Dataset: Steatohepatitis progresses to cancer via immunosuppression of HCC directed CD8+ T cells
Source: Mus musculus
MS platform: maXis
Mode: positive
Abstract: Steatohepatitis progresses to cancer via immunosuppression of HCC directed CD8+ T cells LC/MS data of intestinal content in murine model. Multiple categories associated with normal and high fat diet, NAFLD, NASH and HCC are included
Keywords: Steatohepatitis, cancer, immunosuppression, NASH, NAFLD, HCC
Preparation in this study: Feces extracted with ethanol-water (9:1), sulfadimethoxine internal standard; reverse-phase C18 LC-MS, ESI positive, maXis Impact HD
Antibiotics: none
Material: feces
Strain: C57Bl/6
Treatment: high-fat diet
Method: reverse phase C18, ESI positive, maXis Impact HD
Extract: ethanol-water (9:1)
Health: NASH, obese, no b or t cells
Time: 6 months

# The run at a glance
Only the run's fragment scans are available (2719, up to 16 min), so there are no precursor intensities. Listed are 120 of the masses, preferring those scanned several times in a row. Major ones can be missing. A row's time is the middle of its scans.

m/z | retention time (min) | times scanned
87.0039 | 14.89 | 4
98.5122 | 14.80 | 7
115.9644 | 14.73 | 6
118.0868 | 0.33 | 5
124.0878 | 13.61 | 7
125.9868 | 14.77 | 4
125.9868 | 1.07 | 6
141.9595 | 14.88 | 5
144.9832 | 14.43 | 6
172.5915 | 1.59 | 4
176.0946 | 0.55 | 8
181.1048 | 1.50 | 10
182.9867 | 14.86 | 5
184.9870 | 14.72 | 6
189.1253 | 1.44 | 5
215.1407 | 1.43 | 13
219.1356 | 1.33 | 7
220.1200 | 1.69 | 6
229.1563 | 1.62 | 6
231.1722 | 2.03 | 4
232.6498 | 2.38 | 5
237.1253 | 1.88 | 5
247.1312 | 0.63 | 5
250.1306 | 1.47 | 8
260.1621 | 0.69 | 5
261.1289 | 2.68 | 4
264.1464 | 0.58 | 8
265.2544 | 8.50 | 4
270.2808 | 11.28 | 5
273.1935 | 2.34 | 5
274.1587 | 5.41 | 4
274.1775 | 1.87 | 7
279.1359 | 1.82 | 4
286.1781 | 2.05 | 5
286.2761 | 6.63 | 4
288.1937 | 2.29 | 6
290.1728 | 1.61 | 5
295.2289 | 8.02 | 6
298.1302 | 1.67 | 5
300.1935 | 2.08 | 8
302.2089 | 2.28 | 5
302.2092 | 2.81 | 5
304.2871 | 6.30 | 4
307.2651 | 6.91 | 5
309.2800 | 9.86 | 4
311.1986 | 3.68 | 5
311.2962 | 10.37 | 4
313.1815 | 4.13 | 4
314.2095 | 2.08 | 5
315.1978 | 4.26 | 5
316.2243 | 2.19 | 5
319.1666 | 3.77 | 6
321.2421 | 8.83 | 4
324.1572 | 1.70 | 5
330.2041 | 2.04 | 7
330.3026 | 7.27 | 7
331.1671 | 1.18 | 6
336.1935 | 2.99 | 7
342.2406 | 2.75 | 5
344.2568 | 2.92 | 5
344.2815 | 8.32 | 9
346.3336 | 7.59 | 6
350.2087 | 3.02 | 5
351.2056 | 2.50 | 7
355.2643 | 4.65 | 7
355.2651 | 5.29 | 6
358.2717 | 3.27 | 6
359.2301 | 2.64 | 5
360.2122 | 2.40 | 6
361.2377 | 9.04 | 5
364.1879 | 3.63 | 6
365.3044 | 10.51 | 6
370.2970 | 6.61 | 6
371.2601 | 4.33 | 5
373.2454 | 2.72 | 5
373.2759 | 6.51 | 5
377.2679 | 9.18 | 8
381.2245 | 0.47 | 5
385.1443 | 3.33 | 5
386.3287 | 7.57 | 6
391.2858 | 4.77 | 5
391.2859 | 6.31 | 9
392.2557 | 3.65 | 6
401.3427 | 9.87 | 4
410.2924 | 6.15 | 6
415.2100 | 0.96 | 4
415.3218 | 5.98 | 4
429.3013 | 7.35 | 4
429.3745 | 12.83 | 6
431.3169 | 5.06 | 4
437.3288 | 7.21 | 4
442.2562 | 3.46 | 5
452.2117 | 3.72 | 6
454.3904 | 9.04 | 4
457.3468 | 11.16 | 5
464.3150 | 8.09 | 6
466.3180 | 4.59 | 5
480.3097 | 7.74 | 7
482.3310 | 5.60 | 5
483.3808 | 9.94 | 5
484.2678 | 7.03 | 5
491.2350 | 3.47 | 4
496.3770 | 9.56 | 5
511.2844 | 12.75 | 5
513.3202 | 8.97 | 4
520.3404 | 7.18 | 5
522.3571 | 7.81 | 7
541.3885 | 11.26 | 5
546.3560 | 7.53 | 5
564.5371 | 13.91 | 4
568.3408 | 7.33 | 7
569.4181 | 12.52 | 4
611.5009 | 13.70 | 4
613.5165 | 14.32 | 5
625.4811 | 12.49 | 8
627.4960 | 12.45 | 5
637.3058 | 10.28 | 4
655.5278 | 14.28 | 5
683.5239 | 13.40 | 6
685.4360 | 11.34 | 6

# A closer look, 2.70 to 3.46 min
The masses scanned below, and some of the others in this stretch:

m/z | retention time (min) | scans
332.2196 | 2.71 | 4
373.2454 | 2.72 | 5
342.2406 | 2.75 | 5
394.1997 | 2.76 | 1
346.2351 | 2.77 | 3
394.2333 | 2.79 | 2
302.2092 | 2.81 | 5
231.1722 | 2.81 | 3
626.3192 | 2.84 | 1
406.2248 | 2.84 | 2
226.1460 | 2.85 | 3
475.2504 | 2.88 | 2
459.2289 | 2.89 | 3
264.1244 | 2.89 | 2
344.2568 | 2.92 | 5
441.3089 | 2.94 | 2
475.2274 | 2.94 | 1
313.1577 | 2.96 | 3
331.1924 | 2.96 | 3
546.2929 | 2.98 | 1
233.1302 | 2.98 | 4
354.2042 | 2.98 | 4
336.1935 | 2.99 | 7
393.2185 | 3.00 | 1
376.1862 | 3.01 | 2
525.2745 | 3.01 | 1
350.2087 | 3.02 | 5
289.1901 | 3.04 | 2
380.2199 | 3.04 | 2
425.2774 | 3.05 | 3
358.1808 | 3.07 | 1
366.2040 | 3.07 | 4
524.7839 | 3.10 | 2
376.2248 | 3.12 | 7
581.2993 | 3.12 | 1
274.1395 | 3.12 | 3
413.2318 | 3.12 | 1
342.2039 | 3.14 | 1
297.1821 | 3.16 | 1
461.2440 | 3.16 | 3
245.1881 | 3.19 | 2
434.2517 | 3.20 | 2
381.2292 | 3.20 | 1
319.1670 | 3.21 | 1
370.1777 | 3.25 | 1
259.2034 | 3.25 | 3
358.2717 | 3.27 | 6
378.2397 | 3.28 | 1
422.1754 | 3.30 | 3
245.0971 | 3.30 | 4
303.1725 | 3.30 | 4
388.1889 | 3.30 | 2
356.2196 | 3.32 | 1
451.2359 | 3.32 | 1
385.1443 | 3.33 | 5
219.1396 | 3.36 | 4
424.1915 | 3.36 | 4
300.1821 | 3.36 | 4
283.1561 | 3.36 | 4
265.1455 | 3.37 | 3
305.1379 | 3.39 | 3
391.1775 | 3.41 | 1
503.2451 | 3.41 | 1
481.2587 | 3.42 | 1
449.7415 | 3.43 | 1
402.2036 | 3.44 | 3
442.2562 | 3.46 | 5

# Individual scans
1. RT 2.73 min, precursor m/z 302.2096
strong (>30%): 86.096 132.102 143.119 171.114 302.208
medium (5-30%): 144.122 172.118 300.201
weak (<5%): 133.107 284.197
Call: Likely formula C14H27N3O4 ([M+H]+, ion C14H28N3O4+). Confidence 0.99. Likely class: Carboxylic acids and derivatives.
Peak assignments:
- 86.096: C5H12N+
- 132.102: C6H14NO2+
- 143.119: C7H15N2O+
- 171.114: C8H15N2O2+
- 284.197: C14H26N3O3+
- 302.208: precursor
Structure candidates for C14H27N3O4 [M+H]+, most likely first:
- Gly-Leu-Ile, CCC(C)C(NC(=O)C(CC(C)C)NC(=O)CN)C(=O)O (7%)
- Gly-Leu-Leu, CC(C)CC(NC(=O)C(CC(C)C)NC(=O)CN)C(=O)O (5%)
- CC(C)CC(N)C(=O)NCC(=O)NC(CC(C)C)C(=O)O (4%)
- Gly-Ile-Leu, CCC(C)C(NC(=O)CN)C(=O)NC(CC(C)C)C(=O)O (4%)
- Gly-Ile-Ile, CCC(C)C(NC(=O)C(NC(=O)CN)C(C)CC)C(=O)O (4%)
- not listed (76%)

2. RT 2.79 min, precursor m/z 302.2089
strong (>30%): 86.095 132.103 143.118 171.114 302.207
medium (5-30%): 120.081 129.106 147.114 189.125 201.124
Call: Likely formula C14H27N3O4 ([M+H]+, ion C14H28N3O4+). Confidence 0.93.
Peak assignments:
- 86.095: C5H12N+
- 120.081: C8H10N+
- 132.103: C6H14NO2+
- 143.118: C7H15N2O+
- 147.114: C6H15N2O2+
- 171.114: C8H15N2O2+
- 189.125: C8H17N2O3+
- 201.124: C9H17N2O3+
- 302.207: precursor

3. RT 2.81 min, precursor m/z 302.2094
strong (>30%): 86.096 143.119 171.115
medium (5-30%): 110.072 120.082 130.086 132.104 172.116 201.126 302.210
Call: Likely formula C14H27N3O4 ([M+H]+, ion C14H28N3O4+). Confidence 0.93.
Peak assignments:
- 86.096: C5H12N+
- 110.072: C5H8N3+
- 120.082: C8H10N+
- 130.086: C6H12NO2+
- 132.104: C6H14NO2+
- 143.119: C7H15N2O+
- 171.115: C8H15N2O2+
- 201.126: C9H17N2O3+
- 302.210: precursor
Structure candidates for C14H27N3O4 [M+H]+, most likely first:
- Gly-Ile-Ile, CCC(C)C(NC(=O)C(NC(=O)CN)C(C)CC)C(=O)O (17%)
- Gly-Leu-Ile, CCC(C)C(NC(=O)C(CC(C)C)NC(=O)CN)C(=O)O (5%)
- Gly-Ile-Leu, CCC(C)C(NC(=O)CN)C(=O)NC(CC(C)C)C(=O)O (4%)
- not listed (74%)

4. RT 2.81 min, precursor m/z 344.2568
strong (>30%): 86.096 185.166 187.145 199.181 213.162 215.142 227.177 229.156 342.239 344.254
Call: Likely formula C17H33N3O4 ([M+H]+, ion C17H34N3O4+). Confidence 0.97.
Peak assignments:
- 86.096: C5H12N+
- 185.166: C10H21N2O+
- 187.145: C9H19N2O2+
- 199.181: C11H23N2O+
- 213.162: C11H21N2O2+
- 227.177: C12H23N2O2+
- 229.156: C11H21N2O3+
- 344.254: precursor

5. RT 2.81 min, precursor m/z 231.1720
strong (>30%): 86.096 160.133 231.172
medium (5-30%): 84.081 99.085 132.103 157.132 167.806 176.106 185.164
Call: Likely formula C11H22N2O3 ([M+H]+, ion C11H23N2O3+). Confidence 0.93. Likely class: Carboxylic acids and derivatives.
Peak assignments:
- 84.081: C5H10N+
- 86.096: C5H12N+
- 132.103: C6H14NO2+
- 160.133: C8H18NO2+
- 185.164: C10H21N2O+
- 231.172: precursor

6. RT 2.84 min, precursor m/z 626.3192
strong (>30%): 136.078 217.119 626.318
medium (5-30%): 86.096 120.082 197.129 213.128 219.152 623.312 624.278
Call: Fragments with one fitting formula: 86.096 C5H12N+.

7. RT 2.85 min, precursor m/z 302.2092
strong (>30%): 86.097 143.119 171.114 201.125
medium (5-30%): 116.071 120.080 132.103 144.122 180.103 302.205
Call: Likely formula C14H27N3O4 ([M+H]+, ion C14H28N3O4+). Confidence 0.94.
Peak assignments:
- 86.097: C5H12N+
- 116.071: C5H10NO2+
- 120.080: C8H10N+
- 132.103: C6H14NO2+
- 143.119: C7H15N2O+
- 171.114: C8H15N2O2+
- 201.125: C9H17N2O3+
Structure candidates for C14H27N3O4 [M+H]+, most likely first:
- Gly-Leu-Ile, CCC(C)C(NC(=O)C(CC(C)C)NC(=O)CN)C(=O)O (7%)
- Gly-Leu-Leu, CC(C)CC(NC(=O)C(CC(C)C)NC(=O)CN)C(=O)O (5%)
- CC(C)CC(N)C(=O)NCC(=O)NC(CC(C)C)C(=O)O (4%)
- Gly-Ile-Leu, CCC(C)C(NC(=O)CN)C(=O)NC(CC(C)C)C(=O)O (4%)
- Gly-Ile-Ile, CCC(C)C(NC(=O)C(NC(=O)CN)C(C)CC)C(=O)O (4%)
- not listed (76%)

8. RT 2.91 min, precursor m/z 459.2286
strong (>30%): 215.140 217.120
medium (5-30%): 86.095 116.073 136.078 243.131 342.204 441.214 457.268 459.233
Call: Precursor loses H2O to 441.214. Fragments with one fitting formula: 116.073 C5H10NO2+, 86.095 C5H12N+. Possible markers: 86.095 (leucine or isoleucine immonium). Ranked ion formulas (unconfirmed): C20H35N4O6S+ 0.11.

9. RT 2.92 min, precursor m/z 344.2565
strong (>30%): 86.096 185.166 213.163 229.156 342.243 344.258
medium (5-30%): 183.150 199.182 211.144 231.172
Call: Likely formula C17H33N3O4 ([M+H]+, ion C17H34N3O4+). Confidence 0.97.
Peak assignments:
- 86.096: C5H12N+
- 183.150: C10H19N2O+
- 185.166: C10H21N2O+
- 199.182: C11H23N2O+
- 211.144: C11H19N2O2+
- 229.156: C11H21N2O3+
- 231.172: C11H23N2O3+
- 344.258: precursor

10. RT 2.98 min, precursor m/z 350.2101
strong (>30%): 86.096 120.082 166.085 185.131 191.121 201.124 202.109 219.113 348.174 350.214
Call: [M+H]+ of C18H27N3O4; a weak lead is Phe-Ala-Leu, CC(C)CC(NC(=O)C(C)NC(=O)C(N)Cc1ccccc1)C(=O)O or something close to it. A better scan would help confirm this. Confidence 0.60.
Peak assignments:
- 86.096: C5H12N+
- 120.082: C8H10N+
- 201.124: C9H17N2O3+
- 202.109: C9H16NO4+
- 219.113: C12H15N2O2+
Structure candidates for C18H27N3O4 [M+H]+, most likely first:
- Phe-Ala-Leu, CC(C)CC(NC(=O)C(C)NC(=O)C(N)Cc1ccccc1)C(=O)O (11%)
- Ala-Phe-Leu, CC(C)CC(NC(=O)C(Cc1ccccc1)NC(=O)C(C)N)C(=O)O (5%)
- Leu-Ala-Phe, CC(C)CC(N)C(=O)NC(C)C(=O)NC(Cc1ccccc1)C(=O)O (5%)
- Ala-Leu-Phe, CC(C)CC(NC(=O)C(C)N)C(=O)NC(Cc1ccccc1)C(=O)O (4%)
- CC(C)CC(NC(=O)CCNC(=O)C(N)Cc1ccccc1)C(=O)O (3%)
- not listed (72%)

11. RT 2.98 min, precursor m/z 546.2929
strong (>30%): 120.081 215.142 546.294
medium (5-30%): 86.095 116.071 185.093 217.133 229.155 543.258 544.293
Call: Fragments with one fitting formula: 116.071 C5H10NO2+, 86.095 C5H12N+. Possible markers: 86.095 (leucine or isoleucine immonium).

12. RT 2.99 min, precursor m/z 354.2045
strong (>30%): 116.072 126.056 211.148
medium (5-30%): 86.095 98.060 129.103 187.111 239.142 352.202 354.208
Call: Tentative composition C17H28N3O5+. A better scan would help confirm this. Confidence 0.80.
Peak assignments:
- 86.095: C5H12N+
- 98.060: C5H8NO+
- 116.072: C5H10NO2+
- 126.056: C6H8NO2+
- 129.103: C6H13N2O+
- 187.111: C13H15O+
- 211.148: C16H19+
- 354.208: precursor

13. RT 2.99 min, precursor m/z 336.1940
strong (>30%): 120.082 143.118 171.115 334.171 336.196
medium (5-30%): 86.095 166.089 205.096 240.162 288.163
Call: Likely formula C17H25N3O4 ([M+H]+, ion C17H26N3O4+). Confidence 0.89.
Peak assignments:
- 86.095: C5H12N+
- 120.082: C8H10N+
- 143.118: C7H15N2O+
- 171.115: C8H15N2O2+
- 205.096: C11H13N2O2+
- 240.162: C13H22NO3+
- 336.196: precursor

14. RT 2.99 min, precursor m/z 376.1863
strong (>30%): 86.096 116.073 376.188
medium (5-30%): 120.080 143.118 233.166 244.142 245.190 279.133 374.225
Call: Tentative composition C19H26N3O5+. A better scan would help confirm this. Confidence 0.70.
Peak assignments:
- 86.096: C5H12N+
- 116.073: C5H10NO2+
- 120.080: C8H10N+
- 143.118: C7H15N2O+
- 233.166: C14H21N2O+
- 245.190: C17H25O+
- 279.133: C14H19N2O4+
- 376.188: precursor

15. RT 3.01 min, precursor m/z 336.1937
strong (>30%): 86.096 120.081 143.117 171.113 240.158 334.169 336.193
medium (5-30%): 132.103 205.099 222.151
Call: Tentative composition C17H26N3O4+. Confidence 0.58.
Peak assignments:
- 86.096: C5H12N+
- 120.081: C8H10N+
- 132.103: C6H14NO2+
- 143.117: C7H15N2O+
- 171.113: C8H15N2O2+
- 205.099: C11H13N2O2+
- 222.151: C13H20NO2+
- 240.158: C13H22NO3+
- 336.193: precursor
Structure candidates for C17H25N3O4 [M+H]+, most likely first:
- Phe-Gly-Leu, CC(C)CC(NC(=O)CNC(=O)C(N)Cc1ccccc1)C(=O)O (15%)
- Gly-Leu-Phe, CC(C)CC(NC(=O)CN)C(=O)NC(Cc1ccccc1)C(=O)O (12%)
- Leu-Gly-Phe, CC(C)CC(N)C(=O)NCC(=O)NC(Cc1ccccc1)C(=O)O (8%)
- Ile-Gly-Phe, CCC(C)C(N)C(=O)NCC(=O)NC(Cc1ccccc1)C(=O)O (4%)
- Phe-Gly-Ile, CCC(C)C(NC(=O)CNC(=O)C(N)Cc1ccccc1)C(=O)O (3%)
- not listed (58%)

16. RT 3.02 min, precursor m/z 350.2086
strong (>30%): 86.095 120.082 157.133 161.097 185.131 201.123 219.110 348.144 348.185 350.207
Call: Likely formula C18H27N3O4 ([M+H]+, ion C18H28N3O4+). A better scan would help confirm this. Confidence 0.78.
Peak assignments:
- 86.095: C5H12N+
- 120.082: C8H10N+
- 157.133: C8H17N2O+
- 161.097: C11H13O+
- 185.131: C9H17N2O2+
- 201.123: C9H17N2O3+
- 350.207: precursor
Structure candidates for C18H27N3O4 [M+H]+, most likely first:
- Leu-Ala-Phe, CC(C)CC(N)C(=O)NC(C)C(=O)NC(Cc1ccccc1)C(=O)O (6%)
- Ile-Ala-Phe, CCC(C)C(N)C(=O)NC(C)C(=O)NC(Cc1ccccc1)C(=O)O (4%)
- Ala-Leu-Phe, CC(C)CC(NC(=O)C(C)N)C(=O)NC(Cc1ccccc1)C(=O)O (4%)
- Ala-Phe-Leu, CC(C)CC(NC(=O)C(Cc1ccccc1)NC(=O)C(C)N)C(=O)O (4%)
- Phe-Ala-Leu, CC(C)CC(NC(=O)C(C)NC(=O)C(N)Cc1ccccc1)C(=O)O (4%)
- not listed (78%)

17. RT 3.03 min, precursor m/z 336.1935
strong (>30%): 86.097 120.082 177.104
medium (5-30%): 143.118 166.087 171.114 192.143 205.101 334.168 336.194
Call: [M+H]+ of C17H25N3O4; a weak lead is Gly-Leu-Phe, CC(C)CC(NC(=O)CN)C(=O)NC(Cc1ccccc1)C(=O)O or something close to it. A better scan would help confirm this. Confidence 0.51.
Peak assignments:
- 86.097: C5H12N+
- 120.082: C8H10N+
- 143.118: C7H15N2O+
- 166.087: C9H12NO2+
- 171.114: C8H15N2O2+
- 177.104: C10H13N2O+
- 205.101: C16H13+
- 336.194: precursor

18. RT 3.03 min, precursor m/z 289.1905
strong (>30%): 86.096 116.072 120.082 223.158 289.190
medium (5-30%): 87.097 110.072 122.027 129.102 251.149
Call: Fragments with one fitting formula: 116.072 C5H10NO2+, 86.096 C5H12N+. Possible markers: 86.096 (leucine or isoleucine immonium). Ranked ion formulas (unconfirmed): C17H25N2O2+ 0.09.

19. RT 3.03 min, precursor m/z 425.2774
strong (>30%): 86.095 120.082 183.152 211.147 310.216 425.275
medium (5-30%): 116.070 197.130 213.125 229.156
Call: Tentative composition C21H37N4O5+. A better scan would help confirm this. Confidence 0.75.
Peak assignments:
- 86.095: C5H12N+
- 116.070: C5H10NO2+
- 120.082: C8H10N+
- 183.152: C10H19N2O+
- 197.130: C10H17N2O2+
- 213.125: C10H17N2O3+
- 229.156: C11H21N2O3+
- 310.216: C16H28N3O3+
- 425.275: precursor

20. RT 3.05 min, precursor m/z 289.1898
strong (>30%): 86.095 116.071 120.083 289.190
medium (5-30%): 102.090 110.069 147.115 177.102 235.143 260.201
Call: Fragments with one fitting formula: 116.071 C5H10NO2+, 86.095 C5H12N+. Possible markers: 86.095 (leucine or isoleucine immonium). Ranked ion formulas (unconfirmed): C12H25N4O4+ 0.10.

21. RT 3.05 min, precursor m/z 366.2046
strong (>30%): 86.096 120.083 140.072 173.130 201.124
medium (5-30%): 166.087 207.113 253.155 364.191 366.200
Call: Likely formula C18H27N3O5 ([M+H]+, ion C18H28N3O5+). Confidence 0.94. Likely class: Polypeptides.
Peak assignments:
- 86.096: C5H12N+
- 120.083: C8H10N+
- 140.072: C7H10NO2+
- 166.087: C9H12NO2+
- 173.130: C8H17N2O2+
- 201.124: C9H17N2O3+
- 207.113: C11H15N2O2+
- 253.155: C13H21N2O3+
- 366.200: precursor
Structure candidates for C18H27N3O5 [M+H]+, most likely first:
- Ser-Leu-Phe, CC(C)CC(NC(=O)C(N)CO)C(=O)NC(Cc1ccccc1)C(=O)O (8%)
- Ser-Ile-Phe, CCC(C)C(NC(=O)C(N)CO)C(=O)NC(Cc1ccccc1)C(=O)O (5%)
- not listed (87%)

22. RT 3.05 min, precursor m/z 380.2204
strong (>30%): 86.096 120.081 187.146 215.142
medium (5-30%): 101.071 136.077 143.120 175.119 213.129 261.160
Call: Likely formula C19H29N3O5 ([M+H]+, ion C19H30N3O5+). A better scan would help confirm this. Confidence 0.91.
Peak assignments:
- 86.096: C5H12N+
- 101.071: C4H9N2O+
- 120.081: C8H10N+
- 136.077: C8H10NO+
- 143.120: C7H15N2O+
- 187.146: C9H19N2O2+
- 213.129: C15H17O+
- 261.160: C15H21N2O2+

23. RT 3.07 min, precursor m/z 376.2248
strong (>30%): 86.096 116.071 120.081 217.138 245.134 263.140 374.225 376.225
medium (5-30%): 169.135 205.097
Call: Likely formula C20H29N3O4 ([M+H]+, ion C20H30N3O4+). A better scan would help confirm this. Confidence 0.73.
Peak assignments:
- 86.096: C5H12N+
- 116.071: C5H10NO2+
- 120.081: C8H10N+
- 169.135: C9H17N2O+
- 205.097: C11H13N2O2+
- 245.134: C19H17+
- 263.140: C14H19N2O3+
- 376.225: precursor
Structure candidates for C20H29N3O4 [M+H]+, most likely first:
- Ile-Phe-Pro, CCC(C)C(N)C(=O)NC(Cc1ccccc1)C(=O)N1CCCC1C(=O)O (10%)
- Leu-Phe-Pro, CC(C)CC(N)C(=O)NC(Cc1ccccc1)C(=O)N1CCCC1C(=O)O (10%)
- Phe-Leu-Pro, CC(C)CC(NC(=O)C(N)Cc1ccccc1)C(=O)N1CCCC1C(=O)O (7%)
- Phe-Ile-Pro, CCC(C)C(NC(=O)C(N)Cc1ccccc1)C(=O)N1CCCC1C(=O)O (6%)
- Phe-Pro-Ile, CCC(C)C(NC(=O)C1CCCN1C(=O)C(N)Cc1ccccc1)C(=O)O (5%)
- not listed (62%)

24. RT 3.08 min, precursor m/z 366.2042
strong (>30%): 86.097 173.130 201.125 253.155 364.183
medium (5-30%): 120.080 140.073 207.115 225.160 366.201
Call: Tentative composition C18H28N3O5+. Confidence 0.59.
Peak assignments:
- 86.097: C5H12N+
- 120.080: C8H10N+
- 140.073: C7H10NO2+
- 173.130: C8H17N2O2+
- 201.125: C9H17N2O3+
- 207.115: C11H15N2O2+
- 225.160: C12H21N2O2+
- 253.155: C13H21N2O3+
- 366.201: precursor
Structure candidates for C18H27N3O5 [M+H]+, most likely first:
- Ser-Leu-Phe, CC(C)CC(NC(=O)C(N)CO)C(=O)NC(Cc1ccccc1)C(=O)O (14%)
- Leu-Ser-Phe, CC(C)CC(N)C(=O)NC(CO)C(=O)NC(Cc1ccccc1)C(=O)O (13%)
- Ser-Ile-Phe, CCC(C)C(NC(=O)C(N)CO)C(=O)NC(Cc1ccccc1)C(=O)O (10%)
- CC(C)CC(NC(=O)C(O)CN)C(=O)NC(Cc1ccccc1)C(=O)O (4%)
- not listed (59%)

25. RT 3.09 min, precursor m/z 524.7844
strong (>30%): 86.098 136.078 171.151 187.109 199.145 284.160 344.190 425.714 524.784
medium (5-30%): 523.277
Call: Fragments with one fitting formula: 86.098 C5H12N+. Possible markers: 86.098 (leucine or isoleucine immonium).

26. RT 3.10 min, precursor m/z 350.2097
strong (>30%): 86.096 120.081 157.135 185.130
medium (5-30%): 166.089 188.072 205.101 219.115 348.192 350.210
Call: [M+H]+ of C18H27N3O4; a weak lead is Ala-Leu-Phe, CC(C)CC(NC(=O)C(C)N)C(=O)NC(Cc1ccccc1)C(=O)O or something close to it. Confidence 0.53.
Peak assignments:
- 86.096: C5H12N+
- 120.081: C8H10N+
- 157.135: C8H17N2O+
- 166.089: C9H12NO2+
- 185.130: C9H17N2O2+
- 188.072: C11H10NO2+
- 205.101: C16H13+
- 219.115: C12H15N2O2+
- 350.210: precursor
Structure candidates for C18H27N3O4 [M+H]+, most likely first:
- Ala-Leu-Phe, CC(C)CC(NC(=O)C(C)N)C(=O)NC(Cc1ccccc1)C(=O)O (40%)
- Ala-Ile-Phe, CCC(C)C(NC(=O)C(C)N)C(=O)NC(Cc1ccccc1)C(=O)O (4%)
- Ala-Phe-Leu, CC(C)CC(NC(=O)C(Cc1ccccc1)NC(=O)C(C)N)C(=O)O (3%)
- not listed (53%)

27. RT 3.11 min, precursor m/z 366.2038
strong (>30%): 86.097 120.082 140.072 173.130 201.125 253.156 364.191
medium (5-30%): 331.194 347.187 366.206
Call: Tentative composition C18H28N3O5+. Confidence 0.69.
Peak assignments:
- 86.097: C5H12N+
- 120.082: C8H10N+
- 140.072: C7H10NO2+
- 173.130: C8H17N2O2+
- 201.125: C9H17N2O3+
- 253.156: C13H21N2O3+
- 366.206: precursor
Structure candidates for C18H27N3O5 [M+H]+, most likely first:
- Ser-Leu-Phe, CC(C)CC(NC(=O)C(N)CO)C(=O)NC(Cc1ccccc1)C(=O)O (19%)
- Ser-Ile-Phe, CCC(C)C(NC(=O)C(N)CO)C(=O)NC(Cc1ccccc1)C(=O)O (14%)
- Leu-Ser-Phe, CC(C)CC(N)C(=O)NC(CO)C(=O)NC(Cc1ccccc1)C(=O)O (12%)
- Thr-Val-Phe, CC(C)C(NC(=O)C(N)C(C)O)C(=O)NC(Cc1ccccc1)C(=O)O (3%)
- CC(C)CC(NC(=O)C(O)CN)C(=O)NC(Cc1ccccc1)C(=O)O (3%)
- not listed (49%)

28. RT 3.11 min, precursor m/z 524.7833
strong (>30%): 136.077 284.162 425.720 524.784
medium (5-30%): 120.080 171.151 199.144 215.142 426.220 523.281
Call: No confident match or formula.

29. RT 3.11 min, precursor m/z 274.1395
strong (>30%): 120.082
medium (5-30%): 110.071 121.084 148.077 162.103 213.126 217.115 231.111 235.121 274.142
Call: Tentative composition C14H21NNaO3+. This ion alone may not settle the call. Confidence 0.66.
Peak assignments:
- 120.082: C8H10N+
- 148.077: C9H10NO+
- 213.126: C13H18NaO+
- 274.142: precursor

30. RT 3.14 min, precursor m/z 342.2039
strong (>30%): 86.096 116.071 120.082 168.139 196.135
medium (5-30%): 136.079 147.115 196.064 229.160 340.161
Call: Fragments with one fitting formula: 116.071 C5H10NO2+, 86.096 C5H12N+. Possible markers: 86.096 (leucine or isoleucine immonium). Ranked ion formulas (unconfirmed): C16H28N3O5+ 0.11.

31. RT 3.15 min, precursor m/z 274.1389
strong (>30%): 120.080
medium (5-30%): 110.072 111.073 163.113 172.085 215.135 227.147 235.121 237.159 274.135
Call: Unassigned.

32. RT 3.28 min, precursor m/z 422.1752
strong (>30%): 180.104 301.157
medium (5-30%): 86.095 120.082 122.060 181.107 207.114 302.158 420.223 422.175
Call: Tentative composition C20H28N3O5S+. Confidence 0.62.
Peak assignments:
- 86.095: C5H12N+
- 120.082: C8H10N+
- 122.060: C7H8NO+
- 180.104: C10H14NO2+
- 207.114: C11H15N2O2+
- 422.175: precursor

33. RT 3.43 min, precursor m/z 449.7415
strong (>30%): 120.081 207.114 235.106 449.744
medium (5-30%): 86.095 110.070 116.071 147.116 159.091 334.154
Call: Fragments with one fitting formula: 116.071 C5H10NO2+, 86.095 C5H12N+. Possible markers: 86.095 (leucine or isoleucine immonium).

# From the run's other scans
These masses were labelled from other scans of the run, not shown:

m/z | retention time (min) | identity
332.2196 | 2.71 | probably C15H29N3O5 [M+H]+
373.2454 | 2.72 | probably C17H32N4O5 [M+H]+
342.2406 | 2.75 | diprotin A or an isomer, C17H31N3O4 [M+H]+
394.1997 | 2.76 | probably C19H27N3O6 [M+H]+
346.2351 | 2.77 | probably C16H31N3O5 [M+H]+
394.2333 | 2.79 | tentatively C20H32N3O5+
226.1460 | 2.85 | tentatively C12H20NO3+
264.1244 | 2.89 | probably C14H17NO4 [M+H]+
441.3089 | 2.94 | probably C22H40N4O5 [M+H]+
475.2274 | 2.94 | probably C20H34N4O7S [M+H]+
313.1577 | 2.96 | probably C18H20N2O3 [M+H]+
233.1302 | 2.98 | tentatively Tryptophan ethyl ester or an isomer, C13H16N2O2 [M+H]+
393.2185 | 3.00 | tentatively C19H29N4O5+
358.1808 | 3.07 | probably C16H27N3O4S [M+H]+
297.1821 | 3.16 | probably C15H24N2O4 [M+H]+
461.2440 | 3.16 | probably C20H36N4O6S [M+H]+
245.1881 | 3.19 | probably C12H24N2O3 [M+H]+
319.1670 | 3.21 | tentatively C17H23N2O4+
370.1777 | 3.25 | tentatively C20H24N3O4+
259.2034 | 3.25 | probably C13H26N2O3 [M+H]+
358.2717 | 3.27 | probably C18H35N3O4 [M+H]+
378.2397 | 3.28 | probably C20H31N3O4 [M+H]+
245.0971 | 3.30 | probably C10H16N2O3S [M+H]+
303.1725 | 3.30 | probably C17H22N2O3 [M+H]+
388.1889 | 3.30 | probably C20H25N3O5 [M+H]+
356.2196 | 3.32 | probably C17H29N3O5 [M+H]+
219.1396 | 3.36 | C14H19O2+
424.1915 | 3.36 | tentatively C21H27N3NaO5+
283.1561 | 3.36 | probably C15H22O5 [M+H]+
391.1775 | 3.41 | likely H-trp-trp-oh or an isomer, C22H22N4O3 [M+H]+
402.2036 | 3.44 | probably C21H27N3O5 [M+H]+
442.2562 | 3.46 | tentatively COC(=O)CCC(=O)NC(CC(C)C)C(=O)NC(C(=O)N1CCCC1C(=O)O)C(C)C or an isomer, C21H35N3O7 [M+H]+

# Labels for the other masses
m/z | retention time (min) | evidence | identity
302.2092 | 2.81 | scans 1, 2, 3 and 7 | probably C14H27N3O4 [M+H]+
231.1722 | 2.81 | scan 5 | probably C11H22N2O3 [M+H]+
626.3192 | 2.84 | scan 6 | unassigned
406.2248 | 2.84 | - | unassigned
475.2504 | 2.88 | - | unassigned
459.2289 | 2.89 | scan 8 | unassigned
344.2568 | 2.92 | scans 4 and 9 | probably C17H33N3O4 [M+H]+
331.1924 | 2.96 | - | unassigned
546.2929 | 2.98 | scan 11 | unassigned
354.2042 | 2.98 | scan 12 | tentatively C17H28N3O5+
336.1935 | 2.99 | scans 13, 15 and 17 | tentatively Gly-Leu-Phe or an isomer, C17H25N3O4 [M+H]+
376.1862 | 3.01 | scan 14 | tentatively C19H26N3O5+
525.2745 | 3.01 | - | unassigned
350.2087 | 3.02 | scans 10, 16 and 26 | tentatively Phe-Ala-Leu or an isomer, C18H27N3O4 [M+H]+
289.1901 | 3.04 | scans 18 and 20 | unassigned
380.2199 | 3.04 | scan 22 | probably C19H29N3O5 [M+H]+
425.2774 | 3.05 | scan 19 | tentatively C21H37N4O5+
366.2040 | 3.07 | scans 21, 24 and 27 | probably C18H27N3O5 [M+H]+
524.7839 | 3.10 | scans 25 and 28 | unassigned
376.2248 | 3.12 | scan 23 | probably C20H29N3O4 [M+H]+
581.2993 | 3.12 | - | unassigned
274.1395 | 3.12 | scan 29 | tentatively C14H21NNaO3+
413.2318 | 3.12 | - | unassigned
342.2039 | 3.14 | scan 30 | unassigned
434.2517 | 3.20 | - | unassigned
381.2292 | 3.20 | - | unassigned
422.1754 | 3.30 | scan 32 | tentatively C20H28N3O5S+
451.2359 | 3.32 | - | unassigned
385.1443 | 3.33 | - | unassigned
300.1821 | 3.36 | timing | probably [M+NH4]+ of the molecule that gives 283.1561 (C15H22O5)
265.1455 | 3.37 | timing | probably [M+H-H2O]+ of the molecule that gives 283.1561 (C15H22O5)
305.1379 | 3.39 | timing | probably [M+Na]+ of the molecule that gives 283.1561 (C15H22O5)
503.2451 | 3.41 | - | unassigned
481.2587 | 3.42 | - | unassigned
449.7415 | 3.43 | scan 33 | unassigned

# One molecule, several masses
- At 3.36 min, 4 masses probably come from one molecule, C15H22O5: 283.1561 [M+H]+, 305.1379 [M+Na]+, 300.1821 [M+NH4]+ and 265.1455 [M+H-H2O]+.